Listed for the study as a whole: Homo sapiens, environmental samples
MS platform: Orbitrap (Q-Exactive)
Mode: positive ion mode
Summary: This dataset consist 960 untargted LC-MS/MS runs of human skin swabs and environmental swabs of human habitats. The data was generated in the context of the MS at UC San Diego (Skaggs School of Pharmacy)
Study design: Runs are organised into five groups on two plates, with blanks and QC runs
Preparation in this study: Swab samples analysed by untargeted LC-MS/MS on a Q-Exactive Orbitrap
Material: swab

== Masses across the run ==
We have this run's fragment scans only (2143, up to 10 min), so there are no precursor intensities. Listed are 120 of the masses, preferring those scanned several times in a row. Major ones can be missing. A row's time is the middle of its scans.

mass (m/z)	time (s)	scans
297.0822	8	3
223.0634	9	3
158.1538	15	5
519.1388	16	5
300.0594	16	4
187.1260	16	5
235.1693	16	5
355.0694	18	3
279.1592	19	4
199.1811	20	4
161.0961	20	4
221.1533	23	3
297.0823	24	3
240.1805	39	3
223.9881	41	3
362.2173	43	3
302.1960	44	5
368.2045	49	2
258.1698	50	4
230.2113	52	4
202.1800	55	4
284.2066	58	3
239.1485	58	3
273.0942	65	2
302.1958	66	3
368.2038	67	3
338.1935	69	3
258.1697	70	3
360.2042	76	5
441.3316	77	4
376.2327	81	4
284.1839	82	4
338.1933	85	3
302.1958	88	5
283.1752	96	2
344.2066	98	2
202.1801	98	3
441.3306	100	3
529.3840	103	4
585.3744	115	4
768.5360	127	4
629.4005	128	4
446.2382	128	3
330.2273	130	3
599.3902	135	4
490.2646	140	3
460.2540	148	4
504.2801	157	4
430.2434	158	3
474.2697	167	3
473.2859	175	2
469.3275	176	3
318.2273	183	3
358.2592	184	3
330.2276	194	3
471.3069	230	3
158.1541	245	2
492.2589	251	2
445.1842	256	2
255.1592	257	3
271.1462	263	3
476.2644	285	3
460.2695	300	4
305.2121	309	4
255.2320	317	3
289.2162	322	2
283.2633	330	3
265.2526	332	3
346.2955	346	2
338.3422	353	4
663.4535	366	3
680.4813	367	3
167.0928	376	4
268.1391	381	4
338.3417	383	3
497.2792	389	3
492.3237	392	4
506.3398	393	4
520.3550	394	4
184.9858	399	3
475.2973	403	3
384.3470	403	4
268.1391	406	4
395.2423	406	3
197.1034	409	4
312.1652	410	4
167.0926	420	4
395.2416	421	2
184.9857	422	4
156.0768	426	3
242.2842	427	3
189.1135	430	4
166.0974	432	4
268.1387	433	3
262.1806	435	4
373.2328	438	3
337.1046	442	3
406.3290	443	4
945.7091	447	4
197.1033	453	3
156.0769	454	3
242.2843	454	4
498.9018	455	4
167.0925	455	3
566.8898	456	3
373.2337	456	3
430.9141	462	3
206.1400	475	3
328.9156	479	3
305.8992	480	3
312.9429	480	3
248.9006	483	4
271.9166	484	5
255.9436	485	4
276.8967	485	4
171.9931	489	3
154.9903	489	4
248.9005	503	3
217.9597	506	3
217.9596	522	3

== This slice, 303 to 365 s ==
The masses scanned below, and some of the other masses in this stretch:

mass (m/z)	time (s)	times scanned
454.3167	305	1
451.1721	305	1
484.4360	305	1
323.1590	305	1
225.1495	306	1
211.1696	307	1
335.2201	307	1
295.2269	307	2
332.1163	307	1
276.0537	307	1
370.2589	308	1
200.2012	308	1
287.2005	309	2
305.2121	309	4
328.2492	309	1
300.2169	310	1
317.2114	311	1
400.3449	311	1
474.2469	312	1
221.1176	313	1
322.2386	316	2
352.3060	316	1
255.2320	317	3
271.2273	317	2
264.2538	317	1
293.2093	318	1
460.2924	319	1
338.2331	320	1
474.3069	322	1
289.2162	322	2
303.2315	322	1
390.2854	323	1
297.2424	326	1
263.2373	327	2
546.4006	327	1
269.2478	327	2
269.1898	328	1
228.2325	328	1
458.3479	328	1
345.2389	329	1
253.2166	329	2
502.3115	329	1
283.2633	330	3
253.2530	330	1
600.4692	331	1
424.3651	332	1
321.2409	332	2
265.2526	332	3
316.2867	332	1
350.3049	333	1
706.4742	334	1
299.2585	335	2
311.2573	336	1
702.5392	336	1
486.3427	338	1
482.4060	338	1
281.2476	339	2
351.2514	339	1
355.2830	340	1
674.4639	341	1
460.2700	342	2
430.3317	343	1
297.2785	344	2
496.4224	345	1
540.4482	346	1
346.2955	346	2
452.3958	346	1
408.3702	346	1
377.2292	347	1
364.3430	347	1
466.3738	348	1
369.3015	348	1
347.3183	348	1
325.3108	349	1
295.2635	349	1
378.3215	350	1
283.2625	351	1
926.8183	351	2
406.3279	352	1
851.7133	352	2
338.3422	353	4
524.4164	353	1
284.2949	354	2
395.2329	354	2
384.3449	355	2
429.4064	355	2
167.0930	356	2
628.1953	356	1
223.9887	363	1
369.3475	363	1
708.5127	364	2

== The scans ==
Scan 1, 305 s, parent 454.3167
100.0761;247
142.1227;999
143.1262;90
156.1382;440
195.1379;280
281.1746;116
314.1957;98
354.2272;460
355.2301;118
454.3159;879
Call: Ion C25H44NO6+, likely [M+H]+ of C25H43NO6; structure open. Estimated probability 0.77.
Peak assignments:
- 454.3159 = precursor
- 354.2272 = C19H32NO5+
- 314.1957 = C16H28NO5+
- 281.1746 = C16H25O4+
- 195.1379 = C12H19O2+
- 156.1382 = C9H18NO+
- 142.1227 = C8H16NO+
- 100.0761 = C5H10NO+

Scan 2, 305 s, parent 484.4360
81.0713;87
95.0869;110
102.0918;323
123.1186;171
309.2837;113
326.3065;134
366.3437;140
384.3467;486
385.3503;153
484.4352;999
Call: Ion formula C29H58NO4+; adduct and structure open. A better scan would help confirm this. Estimated probability 0.94.
Peak assignments:
- 484.4352 = precursor
- 384.3467 = C23H46NO3+
- 326.3065 = C20H40NO2+
- 102.0918 = C5H12NO+

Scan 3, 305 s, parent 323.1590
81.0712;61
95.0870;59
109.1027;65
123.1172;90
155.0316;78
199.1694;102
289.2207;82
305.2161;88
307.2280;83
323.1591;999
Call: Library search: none. Formula: undetermined.

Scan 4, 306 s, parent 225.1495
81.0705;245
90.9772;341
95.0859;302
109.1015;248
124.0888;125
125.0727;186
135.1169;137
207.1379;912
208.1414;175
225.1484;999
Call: Ion formula probably C13H21O3+. Estimated probability 0.81.
Peak assignments:
- 225.1484 = precursor
- 207.1379 = C13H19O2+ loss of H2O
- 135.1169 = C10H15+ loss of C3H6O3
- 109.1015 = C8H13+
- 95.0859 = C7H11+
- 81.0705 = C6H9+

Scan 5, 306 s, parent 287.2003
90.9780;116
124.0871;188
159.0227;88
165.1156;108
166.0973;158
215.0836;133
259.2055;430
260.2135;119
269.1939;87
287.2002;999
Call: Ion formula C19H27O2+; adduct and structure open. A better scan would help confirm this.

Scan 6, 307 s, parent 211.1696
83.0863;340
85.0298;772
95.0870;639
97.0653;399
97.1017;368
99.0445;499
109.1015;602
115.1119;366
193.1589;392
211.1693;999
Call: Ion C13H23O2+, likely [M+H]+ of C13H22O2; structure open.

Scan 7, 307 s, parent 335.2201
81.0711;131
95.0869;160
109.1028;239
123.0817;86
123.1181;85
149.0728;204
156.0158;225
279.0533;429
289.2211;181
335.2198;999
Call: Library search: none. Formula: undetermined.

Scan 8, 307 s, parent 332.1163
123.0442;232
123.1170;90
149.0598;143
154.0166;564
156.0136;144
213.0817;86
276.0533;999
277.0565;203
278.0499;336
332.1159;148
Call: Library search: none. Formula: undetermined.

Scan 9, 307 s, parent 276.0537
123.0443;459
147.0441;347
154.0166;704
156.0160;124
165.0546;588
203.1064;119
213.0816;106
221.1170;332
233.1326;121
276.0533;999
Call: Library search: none. Formula candidates: C10H14NO6S+ 0.28. By mass alone: 123.0443 C7H7O2+.

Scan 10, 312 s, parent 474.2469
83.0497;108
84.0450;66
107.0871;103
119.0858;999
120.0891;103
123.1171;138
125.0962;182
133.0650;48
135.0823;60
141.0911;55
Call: Ion C25H33N5NaO3+; neutral C25H33N5O3, RDBE 12; structure open.
Peak assignments:
- 141.0911 = C8H13O2+
- 133.0650 = C9H9O+
- 125.0962 = C8H13O+
- 119.0858 = C9H11+
- 84.0450 = C4H6NO+
- 83.0497 = C5H7O+

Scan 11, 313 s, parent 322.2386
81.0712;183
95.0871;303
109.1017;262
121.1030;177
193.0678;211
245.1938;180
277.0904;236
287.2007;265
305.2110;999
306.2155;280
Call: Ion formula probably C19H32NO3+. This ion alone may not settle the call.

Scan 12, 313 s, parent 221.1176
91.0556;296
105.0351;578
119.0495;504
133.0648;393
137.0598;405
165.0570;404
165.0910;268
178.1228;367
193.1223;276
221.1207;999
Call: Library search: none. Formula: undetermined. Mass differences fit CO to 193.1223.

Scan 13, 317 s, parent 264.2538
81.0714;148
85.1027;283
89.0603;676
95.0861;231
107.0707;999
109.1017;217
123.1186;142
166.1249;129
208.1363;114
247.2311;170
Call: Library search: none. Formula: undetermined. By mass alone: 107.0707 C4H11O3+.

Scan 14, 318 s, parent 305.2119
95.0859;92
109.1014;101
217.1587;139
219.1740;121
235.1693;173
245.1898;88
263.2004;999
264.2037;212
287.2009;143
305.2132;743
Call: Ion formula C19H29O3+; adduct and structure open. Estimated probability 1.00.
Peak assignments:
- 305.2132 = precursor
- 287.2009 = C19H27O2+ loss of H2O
- 263.2004 = C17H27O2+ loss of C2H2O
- 245.1898 = C17H25O+ loss of C2H4O2
- 235.1693 = C15H23O2+ loss of C4H6O
- 219.1740 = C15H23O+ loss of C4H6O2
- 217.1587 = C15H21O+ loss of C4H8O2
- 109.1014 = C8H13+
- 95.0859 = C7H11+

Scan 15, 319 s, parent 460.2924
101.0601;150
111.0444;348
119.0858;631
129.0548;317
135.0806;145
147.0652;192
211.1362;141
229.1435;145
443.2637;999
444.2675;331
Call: Ion C23H42NO8+, likely [M+NH4]+ of C23H38O8; structure open. Estimated probability 0.95.
Candidates for C23H38O8 [M+NH4]+, with the chance of each:
- CC1(C)COC(=O)CCCCC(=O)OCCCCCCOC(=O)CCCCC(=O)OC1: 17%
- CC1(C)CCOC(=O)CCCCC(=O)OCC(C)(C)COC(=O)CCCCC(=O)OC1 (in silico): 10%
- not listed: 73%
Peak assignments:
- 443.2637 = C23H39O8+ loss of NH3
- 229.1435 = C12H21O4+
- 211.1362 = C15H17N+•
- 147.0652 = C6H11O4+
- 135.0806 = C9H11O+
- 129.0548 = C6H9O3+
- 119.0858 = C9H11+
- 111.0444 = C6H7O2+
- 101.0601 = C5H9O2+

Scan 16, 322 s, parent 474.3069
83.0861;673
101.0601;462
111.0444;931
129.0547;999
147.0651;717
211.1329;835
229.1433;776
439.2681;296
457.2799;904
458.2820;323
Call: Ion formula C24H44NO8+; adduct and structure open. Estimated probability 0.97.
Peak assignments:
- 457.2799 = C24H41O8+ loss of NH3
- 229.1433 = C12H21O4+
- 211.1329 = C12H19O3+
- 147.0651 = C6H11O4+
- 129.0547 = C6H9O3+
- 111.0444 = C6H7O2+
- 101.0601 = C5H9O2+
- 83.0861 = C6H11+

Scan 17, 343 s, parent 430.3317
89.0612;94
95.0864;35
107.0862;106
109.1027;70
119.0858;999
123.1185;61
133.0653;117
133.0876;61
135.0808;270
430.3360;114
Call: Ion formula C27H44NO3+; adduct and structure open. Estimated probability 1.00.
Peak assignments:
- 430.3360 = precursor
- 135.0808 = C9H11O+
- 133.0653 = C9H9O+
- 119.0858 = C9H11+
- 107.0862 = C8H11+

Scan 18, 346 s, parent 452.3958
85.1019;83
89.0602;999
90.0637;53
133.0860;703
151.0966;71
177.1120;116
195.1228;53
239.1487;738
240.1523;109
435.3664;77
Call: [M+NH4]+ of C24H50O6; probably CCCCCCCCCCCCCCOCCOCCOCCOCCOCCO or a near isomer. Estimated probability 0.74. Class: Organooxygen compounds.
Peak assignments:
- 239.1487 = C10H23O6+
- 195.1228 = C8H19O5+
- 151.0966 = C6H15O4+
- 85.1019 = C6H13+

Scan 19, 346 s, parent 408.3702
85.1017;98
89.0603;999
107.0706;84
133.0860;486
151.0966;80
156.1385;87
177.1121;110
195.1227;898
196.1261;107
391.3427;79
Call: [M+NH4]+ of C22H46O5; a weak lead is 2-[2-[2-(2-tetradecoxyethoxy)ethoxy]ethoxy]ethanol, CCCCCCCCCCCCCCOCCOCCOCCOCCO or something close to it. Estimated probability 0.62. Class: Organooxygen compounds.
Peak assignments:
- 391.3427 = C22H47O5+ loss of NH3
- 195.1227 = C8H19O5+
- 156.1385 = C9H18NO+
- 151.0966 = C6H15O4+
- 107.0706 = C4H11O3+
- 85.1017 = C6H13+

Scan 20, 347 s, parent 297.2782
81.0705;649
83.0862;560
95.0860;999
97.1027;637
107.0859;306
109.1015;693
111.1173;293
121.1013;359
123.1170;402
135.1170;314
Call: Ion C19H37O2+, likely [M+H]+ of C19H36O2; structure open. Estimated probability 0.83.
Peak assignments:
- 135.1170 = C10H15+
- 121.1013 = C9H13+
- 111.1173 = C8H15+
- 109.1015 = C8H13+
- 107.0859 = C8H11+
- 95.0860 = C7H11+
- 83.0862 = C6H11+
- 81.0705 = C6H9+

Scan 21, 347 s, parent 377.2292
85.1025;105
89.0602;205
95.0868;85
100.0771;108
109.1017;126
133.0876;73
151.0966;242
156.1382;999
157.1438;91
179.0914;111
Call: Ion formula probably C20H34NaO5+. This ion alone may not settle the call. Some main peaks are unassigned, so the spectrum may be mixed.

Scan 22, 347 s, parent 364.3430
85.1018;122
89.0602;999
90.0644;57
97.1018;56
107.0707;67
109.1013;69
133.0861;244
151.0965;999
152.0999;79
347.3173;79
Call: [M+NH4]+ of C20H42O4; a weak lead is 2-[2-(2-tetradecoxyethoxy)ethoxy]ethanol, CCCCCCCCCCCCCCOCCOCCOCCO or something close to it. Estimated probability 0.59. Class: Organooxygen compounds.
Peak assignments:
- 347.3173 = C20H43O4+ loss of NH3
- 151.0965 = C6H15O4+
- 109.1013 = C8H13+
- 107.0707 = C4H11O3+
- 97.1018 = C7H13+
- 85.1018 = C6H13+

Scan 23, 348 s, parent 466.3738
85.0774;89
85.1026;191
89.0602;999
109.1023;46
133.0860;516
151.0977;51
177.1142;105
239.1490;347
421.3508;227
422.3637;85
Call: Ion C24H52NO7+, likely [M+NH4]+ of C24H48O7; structure open. A better scan would help confirm this. Estimated probability 0.87.
Peak assignments:
- 239.1490 = C10H23O6+
- 151.0977 = C6H15O4+
- 109.1023 = C8H13+

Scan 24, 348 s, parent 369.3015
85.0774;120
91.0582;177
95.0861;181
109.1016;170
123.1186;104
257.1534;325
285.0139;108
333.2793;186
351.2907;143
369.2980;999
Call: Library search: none. Formula: undetermined. By mass alone: 109.1016 C8H13+, 95.0861 C7H11+.

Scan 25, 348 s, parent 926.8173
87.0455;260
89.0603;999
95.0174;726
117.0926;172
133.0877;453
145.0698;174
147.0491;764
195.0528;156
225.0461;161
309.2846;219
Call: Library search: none. Formula: undetermined. By mass alone: 89.0603 C4H9O2+.

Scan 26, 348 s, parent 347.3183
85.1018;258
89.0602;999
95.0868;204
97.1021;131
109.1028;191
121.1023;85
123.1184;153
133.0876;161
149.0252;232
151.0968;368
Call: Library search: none. Formula: undetermined. By mass alone: 121.1023 C9H13+, 97.1021 C7H13+, 89.0602 C4H9O2+, 85.1018 C6H13+.

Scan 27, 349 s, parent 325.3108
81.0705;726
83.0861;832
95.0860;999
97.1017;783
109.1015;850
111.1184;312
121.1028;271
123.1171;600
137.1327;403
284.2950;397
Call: Ion C21H41O2+, likely [M+H]+ of C21H40O2; structure open. Estimated probability 0.75.
Peak assignments:
- 137.1327 = C10H17+
- 109.1015 = C8H13+
- 97.1017 = C7H13+
- 95.0860 = C7H11+
- 83.0861 = C6H11+
- 81.0705 = C6H9+

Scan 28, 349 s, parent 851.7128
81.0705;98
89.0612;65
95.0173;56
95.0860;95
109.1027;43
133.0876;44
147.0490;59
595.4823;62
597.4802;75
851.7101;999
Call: Ion formula C53H96NaO6+; adduct and structure open. This ion alone may not settle the call.

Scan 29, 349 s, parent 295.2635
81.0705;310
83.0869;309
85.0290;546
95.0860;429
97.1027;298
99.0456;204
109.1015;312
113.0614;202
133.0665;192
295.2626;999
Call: Ion formula C19H35O2+; adduct and structure open.

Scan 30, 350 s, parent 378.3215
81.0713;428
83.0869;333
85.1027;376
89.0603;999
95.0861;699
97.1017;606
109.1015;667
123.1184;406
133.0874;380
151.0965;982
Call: Ion C20H44NO5+, likely [M+NH4]+ of C20H40O5; structure open. Estimated probability 0.80.
Peak assignments:
- 151.0965 = C6H15O4+
- 109.1015 = C8H13+
- 97.1017 = C7H13+
- 95.0861 = C7H11+

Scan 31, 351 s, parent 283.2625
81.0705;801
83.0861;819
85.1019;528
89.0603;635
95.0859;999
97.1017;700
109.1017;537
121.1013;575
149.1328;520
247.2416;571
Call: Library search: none. Formula: undetermined. Mass differences fit 2 H2O to 247.2416. By mass alone: 109.1017 C8H13+, 97.1017 C7H13+, 95.0859 C7H11+, 89.0603 C4H9O2+, 85.1019 C6H13+, 83.0861 C6H11+, 81.0705 C6H9+.

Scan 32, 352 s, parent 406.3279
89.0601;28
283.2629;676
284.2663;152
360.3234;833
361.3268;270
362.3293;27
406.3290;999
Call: Ion formula probably C23H45NNaO3+. This ion alone may not settle the call. Estimated probability 0.88.
Peak assignments:
- 406.3290 = precursor
- 360.3234 = C22H43NNaO+ loss of CH2O2
- 283.2629 = C18H35O2+

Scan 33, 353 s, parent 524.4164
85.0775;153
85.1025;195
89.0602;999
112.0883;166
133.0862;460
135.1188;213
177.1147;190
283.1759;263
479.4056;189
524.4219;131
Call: Ion formula probably C27H58NO8+. This ion alone may not settle the call. Estimated probability 0.68.
Peak assignments:
- 524.4219 = precursor
- 283.1759 = C12H27O7+

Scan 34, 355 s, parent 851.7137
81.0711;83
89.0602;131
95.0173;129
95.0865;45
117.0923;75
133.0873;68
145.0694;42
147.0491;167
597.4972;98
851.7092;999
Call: Ion formula C53H96NaO6+; adduct and structure open. This ion alone may not settle the call.

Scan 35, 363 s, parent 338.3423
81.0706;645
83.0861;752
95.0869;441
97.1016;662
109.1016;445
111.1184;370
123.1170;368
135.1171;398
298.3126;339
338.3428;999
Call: Ion C22H44NO+, likely [M+H]+ of C22H43NO; structure open. Estimated probability 0.91. Class: Fatty Acyls. A better scan would help confirm this.
Peak assignments:
- 338.3428 = precursor
- 298.3126 = C19H40NO+ loss of C3H4
- 135.1171 = C10H15+
- 109.1016 = C8H13+
- 97.1016 = C7H13+
- 83.0861 = C6H11+
- 81.0706 = C6H9+

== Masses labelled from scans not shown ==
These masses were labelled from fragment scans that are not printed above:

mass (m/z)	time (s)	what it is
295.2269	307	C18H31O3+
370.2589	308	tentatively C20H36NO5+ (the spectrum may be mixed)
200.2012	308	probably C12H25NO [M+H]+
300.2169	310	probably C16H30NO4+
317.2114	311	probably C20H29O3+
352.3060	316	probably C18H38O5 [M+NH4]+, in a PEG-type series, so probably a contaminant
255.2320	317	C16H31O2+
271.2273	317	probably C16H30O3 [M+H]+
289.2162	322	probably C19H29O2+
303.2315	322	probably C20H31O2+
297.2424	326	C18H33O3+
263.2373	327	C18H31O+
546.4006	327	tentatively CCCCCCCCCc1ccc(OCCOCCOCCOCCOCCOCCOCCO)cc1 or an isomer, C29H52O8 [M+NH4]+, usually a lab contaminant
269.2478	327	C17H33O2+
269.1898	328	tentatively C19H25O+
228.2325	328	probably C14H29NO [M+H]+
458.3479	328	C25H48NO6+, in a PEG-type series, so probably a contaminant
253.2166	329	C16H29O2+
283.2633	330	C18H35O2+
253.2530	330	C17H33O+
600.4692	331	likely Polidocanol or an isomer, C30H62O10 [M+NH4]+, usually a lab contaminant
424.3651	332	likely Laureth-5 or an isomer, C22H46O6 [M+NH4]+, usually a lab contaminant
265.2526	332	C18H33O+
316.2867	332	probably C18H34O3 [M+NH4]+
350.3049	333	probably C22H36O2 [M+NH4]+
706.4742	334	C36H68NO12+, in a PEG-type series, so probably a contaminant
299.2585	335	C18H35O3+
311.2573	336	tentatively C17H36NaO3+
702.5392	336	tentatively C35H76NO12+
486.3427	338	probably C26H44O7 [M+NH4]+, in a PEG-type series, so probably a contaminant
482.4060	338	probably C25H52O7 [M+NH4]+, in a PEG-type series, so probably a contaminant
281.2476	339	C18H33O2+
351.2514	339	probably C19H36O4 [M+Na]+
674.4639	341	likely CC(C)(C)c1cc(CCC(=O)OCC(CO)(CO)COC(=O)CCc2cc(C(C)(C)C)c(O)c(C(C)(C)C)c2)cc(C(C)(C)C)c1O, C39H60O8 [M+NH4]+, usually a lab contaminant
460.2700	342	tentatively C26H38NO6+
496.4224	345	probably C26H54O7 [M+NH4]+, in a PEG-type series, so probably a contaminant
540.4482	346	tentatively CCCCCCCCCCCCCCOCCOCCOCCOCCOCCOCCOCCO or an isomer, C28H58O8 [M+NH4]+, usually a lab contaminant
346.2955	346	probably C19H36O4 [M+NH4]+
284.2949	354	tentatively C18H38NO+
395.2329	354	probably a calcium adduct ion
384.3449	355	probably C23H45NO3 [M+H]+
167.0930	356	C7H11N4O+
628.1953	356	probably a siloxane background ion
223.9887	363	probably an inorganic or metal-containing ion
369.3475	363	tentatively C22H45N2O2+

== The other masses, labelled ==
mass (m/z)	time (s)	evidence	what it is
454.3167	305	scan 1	probably C25H43NO6 [M+H]+
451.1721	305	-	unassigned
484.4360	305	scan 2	probably C29H58NO4+
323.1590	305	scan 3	unassigned
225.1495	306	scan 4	tentatively C13H21O3+
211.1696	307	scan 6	probably C13H22O2 [M+H]+
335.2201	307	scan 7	unassigned
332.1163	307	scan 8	unassigned
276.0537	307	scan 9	unassigned
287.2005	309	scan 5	probably C19H27O2+
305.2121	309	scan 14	C19H29O3+
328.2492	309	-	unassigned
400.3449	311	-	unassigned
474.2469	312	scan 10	C25H33N5NaO3+
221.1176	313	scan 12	unassigned
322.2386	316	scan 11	tentatively C19H32NO3+
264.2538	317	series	likely a PEG-type polymer or detergent, one of a series with steps of C2H4O
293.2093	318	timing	probably [M+Na]+ of the molecule that gives 271.2273 (C16H30O3)
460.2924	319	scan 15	probably C23H38O8 [M+NH4]+
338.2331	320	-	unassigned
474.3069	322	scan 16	C24H44NO8+
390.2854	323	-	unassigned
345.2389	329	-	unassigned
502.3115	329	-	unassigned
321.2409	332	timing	probably [M+Na]+ of the molecule that gives 316.2867 (C18H34O3)
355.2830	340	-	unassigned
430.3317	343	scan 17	C27H44NO3+
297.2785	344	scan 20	probably C19H36O2 [M+H]+
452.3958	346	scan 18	likely CCCCCCCCCCCCCCOCCOCCOCCOCCOCCO or an isomer, C24H50O6 [M+NH4]+, usually a lab contaminant
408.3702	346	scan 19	tentatively 2-[2-[2-(2-tetradecoxyethoxy)ethoxy]ethoxy]ethanol or an isomer, C22H46O5 [M+NH4]+, usually a lab contaminant
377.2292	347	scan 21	tentatively C20H34NaO5+ (the spectrum may be mixed)
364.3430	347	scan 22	tentatively 2-[2-(2-tetradecoxyethoxy)ethoxy]ethanol or an isomer, C20H42O4 [M+NH4]+, usually a lab contaminant
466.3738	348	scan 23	probably C24H48O7 [M+NH4]+
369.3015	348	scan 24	unassigned
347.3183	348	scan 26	unassigned
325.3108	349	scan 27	probably C21H40O2 [M+H]+
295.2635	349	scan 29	probably C19H35O2+
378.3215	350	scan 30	probably C20H40O5 [M+NH4]+
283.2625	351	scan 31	unassigned
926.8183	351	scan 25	unassigned
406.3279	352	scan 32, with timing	probably [M+Na]+ of the molecule that gives 384.3449 (C23H45NO3)
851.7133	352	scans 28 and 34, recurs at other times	probably C53H96NaO6+ (perhaps background, or a peak's tail)
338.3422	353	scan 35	probably C22H43NO [M+H]+
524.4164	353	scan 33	tentatively C27H58NO8+
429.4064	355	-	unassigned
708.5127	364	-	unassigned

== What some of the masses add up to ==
- At 317 s, 2 masses probably come from one molecule, C16H30O3: 271.2273 [M+H]+ and 293.2093 [M+Na]+.
- At 332 s, 2 masses probably come from one molecule, C18H34O3: 316.2867 [M+NH4]+ and 321.2409 [M+Na]+.
- At 355 s, 2 masses probably come from one molecule, C23H45NO3: 384.3449 [M+H]+ and 406.3279 [M+Na]+.